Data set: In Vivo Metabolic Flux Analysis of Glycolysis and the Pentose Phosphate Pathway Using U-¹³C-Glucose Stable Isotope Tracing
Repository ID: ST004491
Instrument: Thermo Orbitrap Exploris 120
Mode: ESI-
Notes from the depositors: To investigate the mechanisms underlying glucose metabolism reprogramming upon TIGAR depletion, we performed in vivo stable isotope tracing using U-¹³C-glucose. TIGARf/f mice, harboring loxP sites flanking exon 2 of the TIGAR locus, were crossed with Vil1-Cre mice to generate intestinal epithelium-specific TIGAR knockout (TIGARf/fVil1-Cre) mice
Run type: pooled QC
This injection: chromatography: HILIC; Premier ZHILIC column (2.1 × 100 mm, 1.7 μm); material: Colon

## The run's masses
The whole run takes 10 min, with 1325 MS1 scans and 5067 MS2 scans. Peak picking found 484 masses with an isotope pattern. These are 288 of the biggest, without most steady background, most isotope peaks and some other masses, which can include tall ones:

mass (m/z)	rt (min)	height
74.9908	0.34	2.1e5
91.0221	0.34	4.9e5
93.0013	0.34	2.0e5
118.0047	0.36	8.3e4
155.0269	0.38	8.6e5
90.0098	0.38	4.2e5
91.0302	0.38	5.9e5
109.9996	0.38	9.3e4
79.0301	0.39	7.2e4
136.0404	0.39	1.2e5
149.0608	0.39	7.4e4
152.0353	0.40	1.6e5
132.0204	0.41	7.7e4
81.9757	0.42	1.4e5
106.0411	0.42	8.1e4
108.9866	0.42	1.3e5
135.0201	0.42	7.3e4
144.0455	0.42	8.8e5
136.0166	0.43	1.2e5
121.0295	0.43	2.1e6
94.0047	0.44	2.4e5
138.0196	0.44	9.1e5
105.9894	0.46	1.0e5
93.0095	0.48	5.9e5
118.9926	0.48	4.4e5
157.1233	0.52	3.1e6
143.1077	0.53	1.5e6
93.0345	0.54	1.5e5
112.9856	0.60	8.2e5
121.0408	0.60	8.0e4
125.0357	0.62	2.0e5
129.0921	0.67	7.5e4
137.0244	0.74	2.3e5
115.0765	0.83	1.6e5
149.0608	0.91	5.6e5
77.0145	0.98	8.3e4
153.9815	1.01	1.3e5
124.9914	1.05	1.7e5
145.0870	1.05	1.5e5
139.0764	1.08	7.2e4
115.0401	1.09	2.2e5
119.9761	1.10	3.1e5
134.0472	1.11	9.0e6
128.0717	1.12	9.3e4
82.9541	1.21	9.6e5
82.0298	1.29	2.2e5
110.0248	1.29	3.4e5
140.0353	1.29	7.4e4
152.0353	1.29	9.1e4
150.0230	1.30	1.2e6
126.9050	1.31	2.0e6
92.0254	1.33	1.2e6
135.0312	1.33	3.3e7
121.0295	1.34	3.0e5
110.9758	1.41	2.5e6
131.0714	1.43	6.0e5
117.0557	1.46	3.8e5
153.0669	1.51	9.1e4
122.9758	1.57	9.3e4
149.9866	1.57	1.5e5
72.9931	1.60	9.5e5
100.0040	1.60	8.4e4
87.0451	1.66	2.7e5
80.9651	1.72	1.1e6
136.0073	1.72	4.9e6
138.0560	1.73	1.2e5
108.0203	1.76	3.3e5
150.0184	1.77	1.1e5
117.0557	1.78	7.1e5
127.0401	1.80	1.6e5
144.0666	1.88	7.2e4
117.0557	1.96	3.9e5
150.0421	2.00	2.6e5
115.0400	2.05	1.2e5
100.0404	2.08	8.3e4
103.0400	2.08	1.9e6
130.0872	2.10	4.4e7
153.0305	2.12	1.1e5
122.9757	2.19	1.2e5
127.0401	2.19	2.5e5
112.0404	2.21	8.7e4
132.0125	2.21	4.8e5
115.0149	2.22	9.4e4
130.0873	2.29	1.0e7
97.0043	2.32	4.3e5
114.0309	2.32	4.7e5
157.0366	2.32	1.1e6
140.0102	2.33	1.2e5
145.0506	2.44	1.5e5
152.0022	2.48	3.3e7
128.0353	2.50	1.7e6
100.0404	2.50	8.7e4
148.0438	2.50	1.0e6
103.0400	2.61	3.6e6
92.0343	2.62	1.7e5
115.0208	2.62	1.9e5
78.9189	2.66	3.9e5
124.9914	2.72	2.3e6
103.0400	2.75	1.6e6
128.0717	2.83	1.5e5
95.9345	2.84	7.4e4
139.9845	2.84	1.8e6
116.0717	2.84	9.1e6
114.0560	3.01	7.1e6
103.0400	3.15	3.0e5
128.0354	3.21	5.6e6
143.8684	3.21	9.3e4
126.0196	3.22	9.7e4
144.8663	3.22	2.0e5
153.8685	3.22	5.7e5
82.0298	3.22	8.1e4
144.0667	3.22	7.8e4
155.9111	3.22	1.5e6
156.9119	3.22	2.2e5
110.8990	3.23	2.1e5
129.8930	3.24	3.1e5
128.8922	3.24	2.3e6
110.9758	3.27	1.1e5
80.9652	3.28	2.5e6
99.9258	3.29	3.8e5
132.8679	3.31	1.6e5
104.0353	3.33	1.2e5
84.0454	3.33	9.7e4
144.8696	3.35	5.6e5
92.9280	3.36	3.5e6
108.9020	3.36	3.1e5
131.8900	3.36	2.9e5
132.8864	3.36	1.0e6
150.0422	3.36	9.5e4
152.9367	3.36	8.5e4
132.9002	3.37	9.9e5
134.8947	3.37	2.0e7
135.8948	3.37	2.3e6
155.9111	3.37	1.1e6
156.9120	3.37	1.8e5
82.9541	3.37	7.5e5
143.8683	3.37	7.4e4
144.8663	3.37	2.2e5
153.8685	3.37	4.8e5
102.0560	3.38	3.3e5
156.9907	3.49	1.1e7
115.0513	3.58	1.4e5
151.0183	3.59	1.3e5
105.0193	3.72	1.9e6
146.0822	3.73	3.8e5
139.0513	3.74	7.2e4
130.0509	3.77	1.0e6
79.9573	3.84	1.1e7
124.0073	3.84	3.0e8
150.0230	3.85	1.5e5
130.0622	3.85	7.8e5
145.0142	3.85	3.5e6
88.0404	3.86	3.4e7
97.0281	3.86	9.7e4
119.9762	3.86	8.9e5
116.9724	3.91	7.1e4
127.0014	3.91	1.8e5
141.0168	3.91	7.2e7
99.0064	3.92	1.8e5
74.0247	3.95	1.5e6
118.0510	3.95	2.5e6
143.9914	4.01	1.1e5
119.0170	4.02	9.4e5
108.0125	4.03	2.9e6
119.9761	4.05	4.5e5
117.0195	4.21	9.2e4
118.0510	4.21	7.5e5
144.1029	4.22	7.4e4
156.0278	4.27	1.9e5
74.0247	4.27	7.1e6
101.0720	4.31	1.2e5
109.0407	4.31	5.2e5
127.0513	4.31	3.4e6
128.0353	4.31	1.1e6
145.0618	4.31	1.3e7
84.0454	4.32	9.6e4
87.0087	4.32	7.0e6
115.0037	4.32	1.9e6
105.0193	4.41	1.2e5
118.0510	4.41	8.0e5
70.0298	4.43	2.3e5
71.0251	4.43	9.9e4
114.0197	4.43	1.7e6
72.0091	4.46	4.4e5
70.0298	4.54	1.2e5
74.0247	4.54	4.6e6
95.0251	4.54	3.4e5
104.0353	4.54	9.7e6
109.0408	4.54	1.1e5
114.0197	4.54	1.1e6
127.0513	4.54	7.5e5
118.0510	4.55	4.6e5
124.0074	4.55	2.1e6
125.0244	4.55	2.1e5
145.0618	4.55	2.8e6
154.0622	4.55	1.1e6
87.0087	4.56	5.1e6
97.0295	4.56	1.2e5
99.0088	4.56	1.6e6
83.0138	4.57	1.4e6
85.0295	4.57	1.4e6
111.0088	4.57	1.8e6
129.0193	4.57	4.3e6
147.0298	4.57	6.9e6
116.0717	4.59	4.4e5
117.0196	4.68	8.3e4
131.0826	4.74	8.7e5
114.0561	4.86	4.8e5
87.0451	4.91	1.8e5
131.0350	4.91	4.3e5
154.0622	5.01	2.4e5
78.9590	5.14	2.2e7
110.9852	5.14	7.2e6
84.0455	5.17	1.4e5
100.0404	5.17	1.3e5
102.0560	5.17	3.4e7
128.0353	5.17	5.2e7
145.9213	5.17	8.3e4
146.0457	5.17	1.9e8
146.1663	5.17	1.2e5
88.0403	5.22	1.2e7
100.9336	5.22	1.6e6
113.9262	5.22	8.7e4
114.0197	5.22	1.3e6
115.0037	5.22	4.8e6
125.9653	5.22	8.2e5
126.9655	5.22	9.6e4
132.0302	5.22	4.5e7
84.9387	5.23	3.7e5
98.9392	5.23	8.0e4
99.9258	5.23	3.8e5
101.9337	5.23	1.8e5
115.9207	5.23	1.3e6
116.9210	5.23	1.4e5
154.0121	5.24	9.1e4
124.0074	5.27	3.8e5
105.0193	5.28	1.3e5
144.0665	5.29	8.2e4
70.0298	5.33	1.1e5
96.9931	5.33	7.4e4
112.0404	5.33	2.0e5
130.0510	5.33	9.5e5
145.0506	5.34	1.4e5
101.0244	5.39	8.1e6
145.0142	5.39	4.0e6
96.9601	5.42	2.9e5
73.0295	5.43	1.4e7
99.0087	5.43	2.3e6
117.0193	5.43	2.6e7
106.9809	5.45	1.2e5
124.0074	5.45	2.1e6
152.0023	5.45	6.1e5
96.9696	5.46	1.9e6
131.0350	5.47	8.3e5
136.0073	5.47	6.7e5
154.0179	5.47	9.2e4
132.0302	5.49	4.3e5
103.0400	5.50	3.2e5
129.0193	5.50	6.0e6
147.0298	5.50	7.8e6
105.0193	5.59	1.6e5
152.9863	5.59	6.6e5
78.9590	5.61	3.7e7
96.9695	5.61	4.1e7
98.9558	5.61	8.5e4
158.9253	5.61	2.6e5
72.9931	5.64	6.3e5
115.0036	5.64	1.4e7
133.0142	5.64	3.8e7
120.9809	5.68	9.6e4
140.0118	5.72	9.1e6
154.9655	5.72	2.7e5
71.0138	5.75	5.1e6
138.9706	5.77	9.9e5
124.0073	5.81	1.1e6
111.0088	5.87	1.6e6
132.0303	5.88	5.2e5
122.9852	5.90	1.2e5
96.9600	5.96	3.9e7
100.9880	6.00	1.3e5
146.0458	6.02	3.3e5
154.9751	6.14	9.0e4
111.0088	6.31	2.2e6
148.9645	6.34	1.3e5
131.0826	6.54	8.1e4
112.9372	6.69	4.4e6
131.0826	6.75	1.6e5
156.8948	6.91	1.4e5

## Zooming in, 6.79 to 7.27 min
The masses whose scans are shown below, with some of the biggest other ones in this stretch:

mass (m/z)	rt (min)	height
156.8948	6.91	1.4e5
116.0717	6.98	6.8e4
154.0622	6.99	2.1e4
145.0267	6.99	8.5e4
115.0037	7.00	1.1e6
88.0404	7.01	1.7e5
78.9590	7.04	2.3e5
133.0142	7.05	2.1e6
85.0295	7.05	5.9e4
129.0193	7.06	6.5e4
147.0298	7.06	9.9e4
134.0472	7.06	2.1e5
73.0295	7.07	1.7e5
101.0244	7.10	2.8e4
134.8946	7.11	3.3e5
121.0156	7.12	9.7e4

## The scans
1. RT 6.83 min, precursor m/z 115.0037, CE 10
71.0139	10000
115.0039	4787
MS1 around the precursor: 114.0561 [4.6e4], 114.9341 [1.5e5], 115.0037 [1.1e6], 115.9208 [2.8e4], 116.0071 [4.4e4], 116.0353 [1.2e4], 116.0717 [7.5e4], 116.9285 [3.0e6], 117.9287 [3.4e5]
Likely formula C4H4O4 ([M-H]-, ion C4H3O4-). Estimated probability 0.99.
Candidates for C4H4O4 [M-H]-, with the chance of each: Fumaric acid, O=C(O)C=CC(=O)O: 0.41 | other: 0.59

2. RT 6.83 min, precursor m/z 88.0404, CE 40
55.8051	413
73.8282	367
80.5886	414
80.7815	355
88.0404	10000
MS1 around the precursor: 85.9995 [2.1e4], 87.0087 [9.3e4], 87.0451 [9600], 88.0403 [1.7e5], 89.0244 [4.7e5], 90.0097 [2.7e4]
The ion is C3H6NO2-. May be an in-source fragment.

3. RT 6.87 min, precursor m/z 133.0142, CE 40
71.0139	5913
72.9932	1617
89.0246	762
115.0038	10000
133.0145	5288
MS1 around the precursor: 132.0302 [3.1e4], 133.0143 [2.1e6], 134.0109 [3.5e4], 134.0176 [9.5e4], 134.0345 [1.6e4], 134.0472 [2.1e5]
C4H6O5, seen as [M-H]-. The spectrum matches Malic acid, O=C(O)CC(O)C(=O)O (MSI level 2). Compound class: Organic acids and derivatives / Hydroxy acids and derivatives.

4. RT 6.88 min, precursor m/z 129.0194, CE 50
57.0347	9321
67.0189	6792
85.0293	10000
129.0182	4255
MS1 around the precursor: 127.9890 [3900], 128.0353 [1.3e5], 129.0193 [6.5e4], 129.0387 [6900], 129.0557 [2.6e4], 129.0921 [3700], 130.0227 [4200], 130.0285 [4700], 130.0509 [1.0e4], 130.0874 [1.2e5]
The ion is C5H5O4-. Estimated probability 1.00.

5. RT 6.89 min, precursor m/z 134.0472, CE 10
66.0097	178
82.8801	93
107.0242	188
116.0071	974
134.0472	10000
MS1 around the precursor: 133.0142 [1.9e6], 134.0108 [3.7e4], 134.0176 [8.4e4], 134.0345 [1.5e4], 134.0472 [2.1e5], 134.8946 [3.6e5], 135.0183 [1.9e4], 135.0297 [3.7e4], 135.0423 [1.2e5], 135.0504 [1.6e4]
The ion is C5H4N5-.

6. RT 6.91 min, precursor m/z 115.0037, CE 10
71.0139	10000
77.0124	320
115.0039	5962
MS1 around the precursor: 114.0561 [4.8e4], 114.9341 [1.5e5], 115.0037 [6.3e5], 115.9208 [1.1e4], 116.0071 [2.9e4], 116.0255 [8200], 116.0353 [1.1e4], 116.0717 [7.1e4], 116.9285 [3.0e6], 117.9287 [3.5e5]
Neutral losses: CO2 to 71.0139. Likely formula C4H4O4 ([M-H]-, ion C4H3O4-). This scan alone may not settle the call. Estimated probability 0.90.
Candidates for C4H4O4 [M-H]-, with the chance of each: Fumaric acid, O=C(O)C=CC(=O)O: 0.37 | 2-oxooxetane-3-carboxylic acid, O=C(O)C1COC1=O: 0.08 | 2-methyl-3-oxooxirane-2-carboxylic acid, CC1(C(=O)O)OC1=O: 0.04 | other: 0.51

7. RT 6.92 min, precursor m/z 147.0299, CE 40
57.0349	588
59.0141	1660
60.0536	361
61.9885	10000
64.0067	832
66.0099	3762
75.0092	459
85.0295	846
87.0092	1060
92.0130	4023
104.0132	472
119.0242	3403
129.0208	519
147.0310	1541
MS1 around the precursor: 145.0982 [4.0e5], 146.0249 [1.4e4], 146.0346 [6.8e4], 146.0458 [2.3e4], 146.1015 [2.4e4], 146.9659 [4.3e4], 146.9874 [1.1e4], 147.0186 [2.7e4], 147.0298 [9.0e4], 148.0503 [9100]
The ion is C5H7O5-. The spectrum may be mixed.

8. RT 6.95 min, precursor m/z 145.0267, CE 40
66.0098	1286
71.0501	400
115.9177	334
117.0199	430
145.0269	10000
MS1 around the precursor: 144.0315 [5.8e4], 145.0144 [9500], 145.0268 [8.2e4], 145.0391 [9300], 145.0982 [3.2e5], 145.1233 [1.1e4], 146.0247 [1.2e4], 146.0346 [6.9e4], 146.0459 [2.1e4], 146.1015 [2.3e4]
Likely formula C5H2N6 ([M-H]-, ion C5HN6-). The spectrum may be mixed.

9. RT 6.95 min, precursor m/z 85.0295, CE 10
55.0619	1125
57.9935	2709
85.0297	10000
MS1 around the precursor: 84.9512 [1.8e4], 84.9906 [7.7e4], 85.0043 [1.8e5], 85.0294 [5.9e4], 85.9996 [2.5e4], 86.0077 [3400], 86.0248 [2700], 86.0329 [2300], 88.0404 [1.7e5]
The ion is C4H5O2-. This scan alone may not settle the call. The spectrum may be mixed.

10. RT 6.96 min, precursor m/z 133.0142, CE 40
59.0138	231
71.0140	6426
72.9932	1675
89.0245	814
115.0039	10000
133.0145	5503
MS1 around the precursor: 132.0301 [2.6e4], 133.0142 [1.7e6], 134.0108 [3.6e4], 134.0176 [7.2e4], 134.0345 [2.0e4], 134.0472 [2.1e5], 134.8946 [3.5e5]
The ion is C4H5O5-. Estimated probability 1.00. Likely class: Hydroxy acids and derivatives.

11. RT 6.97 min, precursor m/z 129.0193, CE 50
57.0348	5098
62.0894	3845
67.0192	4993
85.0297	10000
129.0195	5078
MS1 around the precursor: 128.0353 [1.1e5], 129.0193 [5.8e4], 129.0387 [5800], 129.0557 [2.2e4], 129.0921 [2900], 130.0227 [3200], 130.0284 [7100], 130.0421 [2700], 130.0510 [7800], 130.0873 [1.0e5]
The ion is C5H5O4-. Estimated probability 1.00.

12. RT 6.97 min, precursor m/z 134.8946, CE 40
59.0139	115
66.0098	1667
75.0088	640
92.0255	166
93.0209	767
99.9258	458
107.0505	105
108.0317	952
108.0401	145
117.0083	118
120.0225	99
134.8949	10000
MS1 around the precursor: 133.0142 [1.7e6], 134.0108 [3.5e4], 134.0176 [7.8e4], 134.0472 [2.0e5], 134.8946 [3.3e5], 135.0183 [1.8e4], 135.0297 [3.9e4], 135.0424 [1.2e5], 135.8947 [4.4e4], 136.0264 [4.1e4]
No formula scored well. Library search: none.

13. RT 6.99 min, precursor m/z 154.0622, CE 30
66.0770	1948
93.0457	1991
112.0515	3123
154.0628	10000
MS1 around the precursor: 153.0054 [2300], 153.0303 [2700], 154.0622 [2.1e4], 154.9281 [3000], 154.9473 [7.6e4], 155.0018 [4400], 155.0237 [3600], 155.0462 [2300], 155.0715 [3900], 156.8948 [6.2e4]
The ion is C6H8N3O2-. Estimated probability 1.00.

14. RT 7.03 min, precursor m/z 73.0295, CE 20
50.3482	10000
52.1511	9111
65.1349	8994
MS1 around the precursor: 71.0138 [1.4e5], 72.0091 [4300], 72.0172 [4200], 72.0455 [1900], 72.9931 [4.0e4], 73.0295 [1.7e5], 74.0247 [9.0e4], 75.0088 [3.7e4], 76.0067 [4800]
The ion is C3H5O2-. May be an in-source fragment. Some main peaks are unassigned, so the spectrum may be mixed.

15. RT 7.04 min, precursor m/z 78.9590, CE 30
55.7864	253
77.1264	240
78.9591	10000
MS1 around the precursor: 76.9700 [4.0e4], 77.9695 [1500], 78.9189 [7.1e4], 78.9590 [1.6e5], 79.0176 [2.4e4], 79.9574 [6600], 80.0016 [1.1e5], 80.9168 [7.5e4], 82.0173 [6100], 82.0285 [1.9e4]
Best ion formula, uncertain: O3P-. May be an in-source fragment.

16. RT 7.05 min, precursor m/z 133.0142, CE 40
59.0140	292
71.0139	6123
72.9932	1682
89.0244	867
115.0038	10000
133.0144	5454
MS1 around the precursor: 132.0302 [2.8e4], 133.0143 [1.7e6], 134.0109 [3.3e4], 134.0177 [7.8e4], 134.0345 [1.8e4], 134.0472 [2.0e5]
C4H6O5, seen as [M-H]-. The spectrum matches Malic acid, O=C(O)CC(O)C(=O)O (MSI level 2). Belongs to Organic acids and derivatives / Hydroxy acids and derivatives.

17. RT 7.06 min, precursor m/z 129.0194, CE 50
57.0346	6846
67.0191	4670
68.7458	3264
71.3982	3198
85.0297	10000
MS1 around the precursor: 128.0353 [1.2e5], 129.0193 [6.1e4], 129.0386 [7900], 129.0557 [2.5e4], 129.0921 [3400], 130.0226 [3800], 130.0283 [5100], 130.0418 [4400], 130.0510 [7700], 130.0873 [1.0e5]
Neutral losses: CO2 to 85.0297. The ion is C5H5O4-. Estimated probability 1.00.

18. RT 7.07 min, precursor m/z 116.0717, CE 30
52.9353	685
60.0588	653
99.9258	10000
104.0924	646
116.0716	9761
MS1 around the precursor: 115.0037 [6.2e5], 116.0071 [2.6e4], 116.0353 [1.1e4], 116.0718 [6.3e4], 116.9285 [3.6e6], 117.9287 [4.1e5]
Best ion formula, uncertain: C5H10NO2-.

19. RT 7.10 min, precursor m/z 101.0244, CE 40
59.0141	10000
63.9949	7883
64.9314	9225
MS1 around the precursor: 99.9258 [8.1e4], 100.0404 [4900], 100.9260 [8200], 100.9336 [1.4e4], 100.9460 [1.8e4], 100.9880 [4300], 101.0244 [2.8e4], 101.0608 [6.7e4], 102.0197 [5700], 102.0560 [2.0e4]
The ion is C4H5O3-. Estimated probability 1.00.

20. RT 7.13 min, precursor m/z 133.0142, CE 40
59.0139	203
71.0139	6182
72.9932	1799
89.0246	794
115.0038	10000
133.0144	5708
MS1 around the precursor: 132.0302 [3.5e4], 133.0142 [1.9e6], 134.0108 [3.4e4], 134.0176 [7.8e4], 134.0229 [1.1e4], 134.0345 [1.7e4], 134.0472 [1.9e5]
The ion is C4H5O5-. Estimated probability 1.00. Likely class: Hydroxy acids and derivatives.

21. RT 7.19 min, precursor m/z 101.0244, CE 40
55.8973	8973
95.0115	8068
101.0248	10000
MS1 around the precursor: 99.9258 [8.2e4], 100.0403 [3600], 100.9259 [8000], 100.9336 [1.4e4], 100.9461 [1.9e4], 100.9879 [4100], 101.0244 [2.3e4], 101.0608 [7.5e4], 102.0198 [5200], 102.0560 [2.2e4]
The ion is C4H5O3-. This scan alone may not settle the call. The spectrum may be mixed.

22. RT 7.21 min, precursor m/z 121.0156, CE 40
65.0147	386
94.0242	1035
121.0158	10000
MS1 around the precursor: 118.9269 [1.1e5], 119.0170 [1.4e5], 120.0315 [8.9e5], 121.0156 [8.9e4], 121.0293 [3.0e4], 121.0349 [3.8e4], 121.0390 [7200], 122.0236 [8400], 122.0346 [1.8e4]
Best ion formula, uncertain: C4HN4O-. This scan alone may not settle the call.

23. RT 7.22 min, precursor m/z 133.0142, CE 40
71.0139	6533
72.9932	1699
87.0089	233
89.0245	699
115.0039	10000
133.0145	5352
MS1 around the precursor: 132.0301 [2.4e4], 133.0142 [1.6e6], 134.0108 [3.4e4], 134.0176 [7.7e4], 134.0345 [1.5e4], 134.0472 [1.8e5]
The ion is C4H5O5-. Estimated probability 1.00. Likely class: Hydroxy acids and derivatives.

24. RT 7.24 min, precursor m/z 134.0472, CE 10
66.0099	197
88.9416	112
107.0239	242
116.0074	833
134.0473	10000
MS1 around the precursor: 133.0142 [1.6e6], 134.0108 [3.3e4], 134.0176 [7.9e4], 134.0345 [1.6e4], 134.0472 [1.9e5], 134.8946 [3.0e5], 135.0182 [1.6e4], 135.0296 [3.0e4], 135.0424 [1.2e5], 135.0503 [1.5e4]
The ion is C5H4N5-.

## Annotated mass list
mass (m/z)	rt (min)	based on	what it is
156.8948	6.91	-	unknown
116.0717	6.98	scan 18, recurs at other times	tentatively C5H10NO2- (perhaps background, or a peak's tail)
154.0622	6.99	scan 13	C6H8N3O2-
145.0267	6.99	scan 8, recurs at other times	probably C5H2N6 [M-H]- (the spectrum may be mixed) (perhaps background, or a peak's tail)
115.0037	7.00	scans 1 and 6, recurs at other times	probably C4H4O4 [M-H]- (perhaps background, or a peak's tail)
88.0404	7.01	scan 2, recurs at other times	probably C3H6NO2- (perhaps background, or a peak's tail)
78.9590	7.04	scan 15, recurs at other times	tentatively O3P- (perhaps background, or a peak's tail)
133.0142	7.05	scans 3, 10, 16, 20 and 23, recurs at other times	putatively Malic acid, C4H6O5 [M-H]- (perhaps background, or a peak's tail)
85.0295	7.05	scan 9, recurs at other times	probably C4H5O2- (the spectrum may be mixed) (perhaps background, or a peak's tail)
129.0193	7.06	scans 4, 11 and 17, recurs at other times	C5H5O4- (perhaps background, or a peak's tail)
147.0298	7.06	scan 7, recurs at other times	probably C5H7O5- (the spectrum may be mixed) (perhaps background, or a peak's tail)
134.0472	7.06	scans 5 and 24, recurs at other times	probably C5H4N5- (perhaps background, or a peak's tail)
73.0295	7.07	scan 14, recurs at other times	probably C3H5O2- (the spectrum may be mixed) (perhaps background, or a peak's tail)
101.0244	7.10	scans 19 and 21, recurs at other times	C4H5O3- (perhaps background, or a peak's tail)
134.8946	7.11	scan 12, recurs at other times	unknown (perhaps background, or a peak's tail)
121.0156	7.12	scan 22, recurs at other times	tentatively C4HN4O- (perhaps background, or a peak's tail)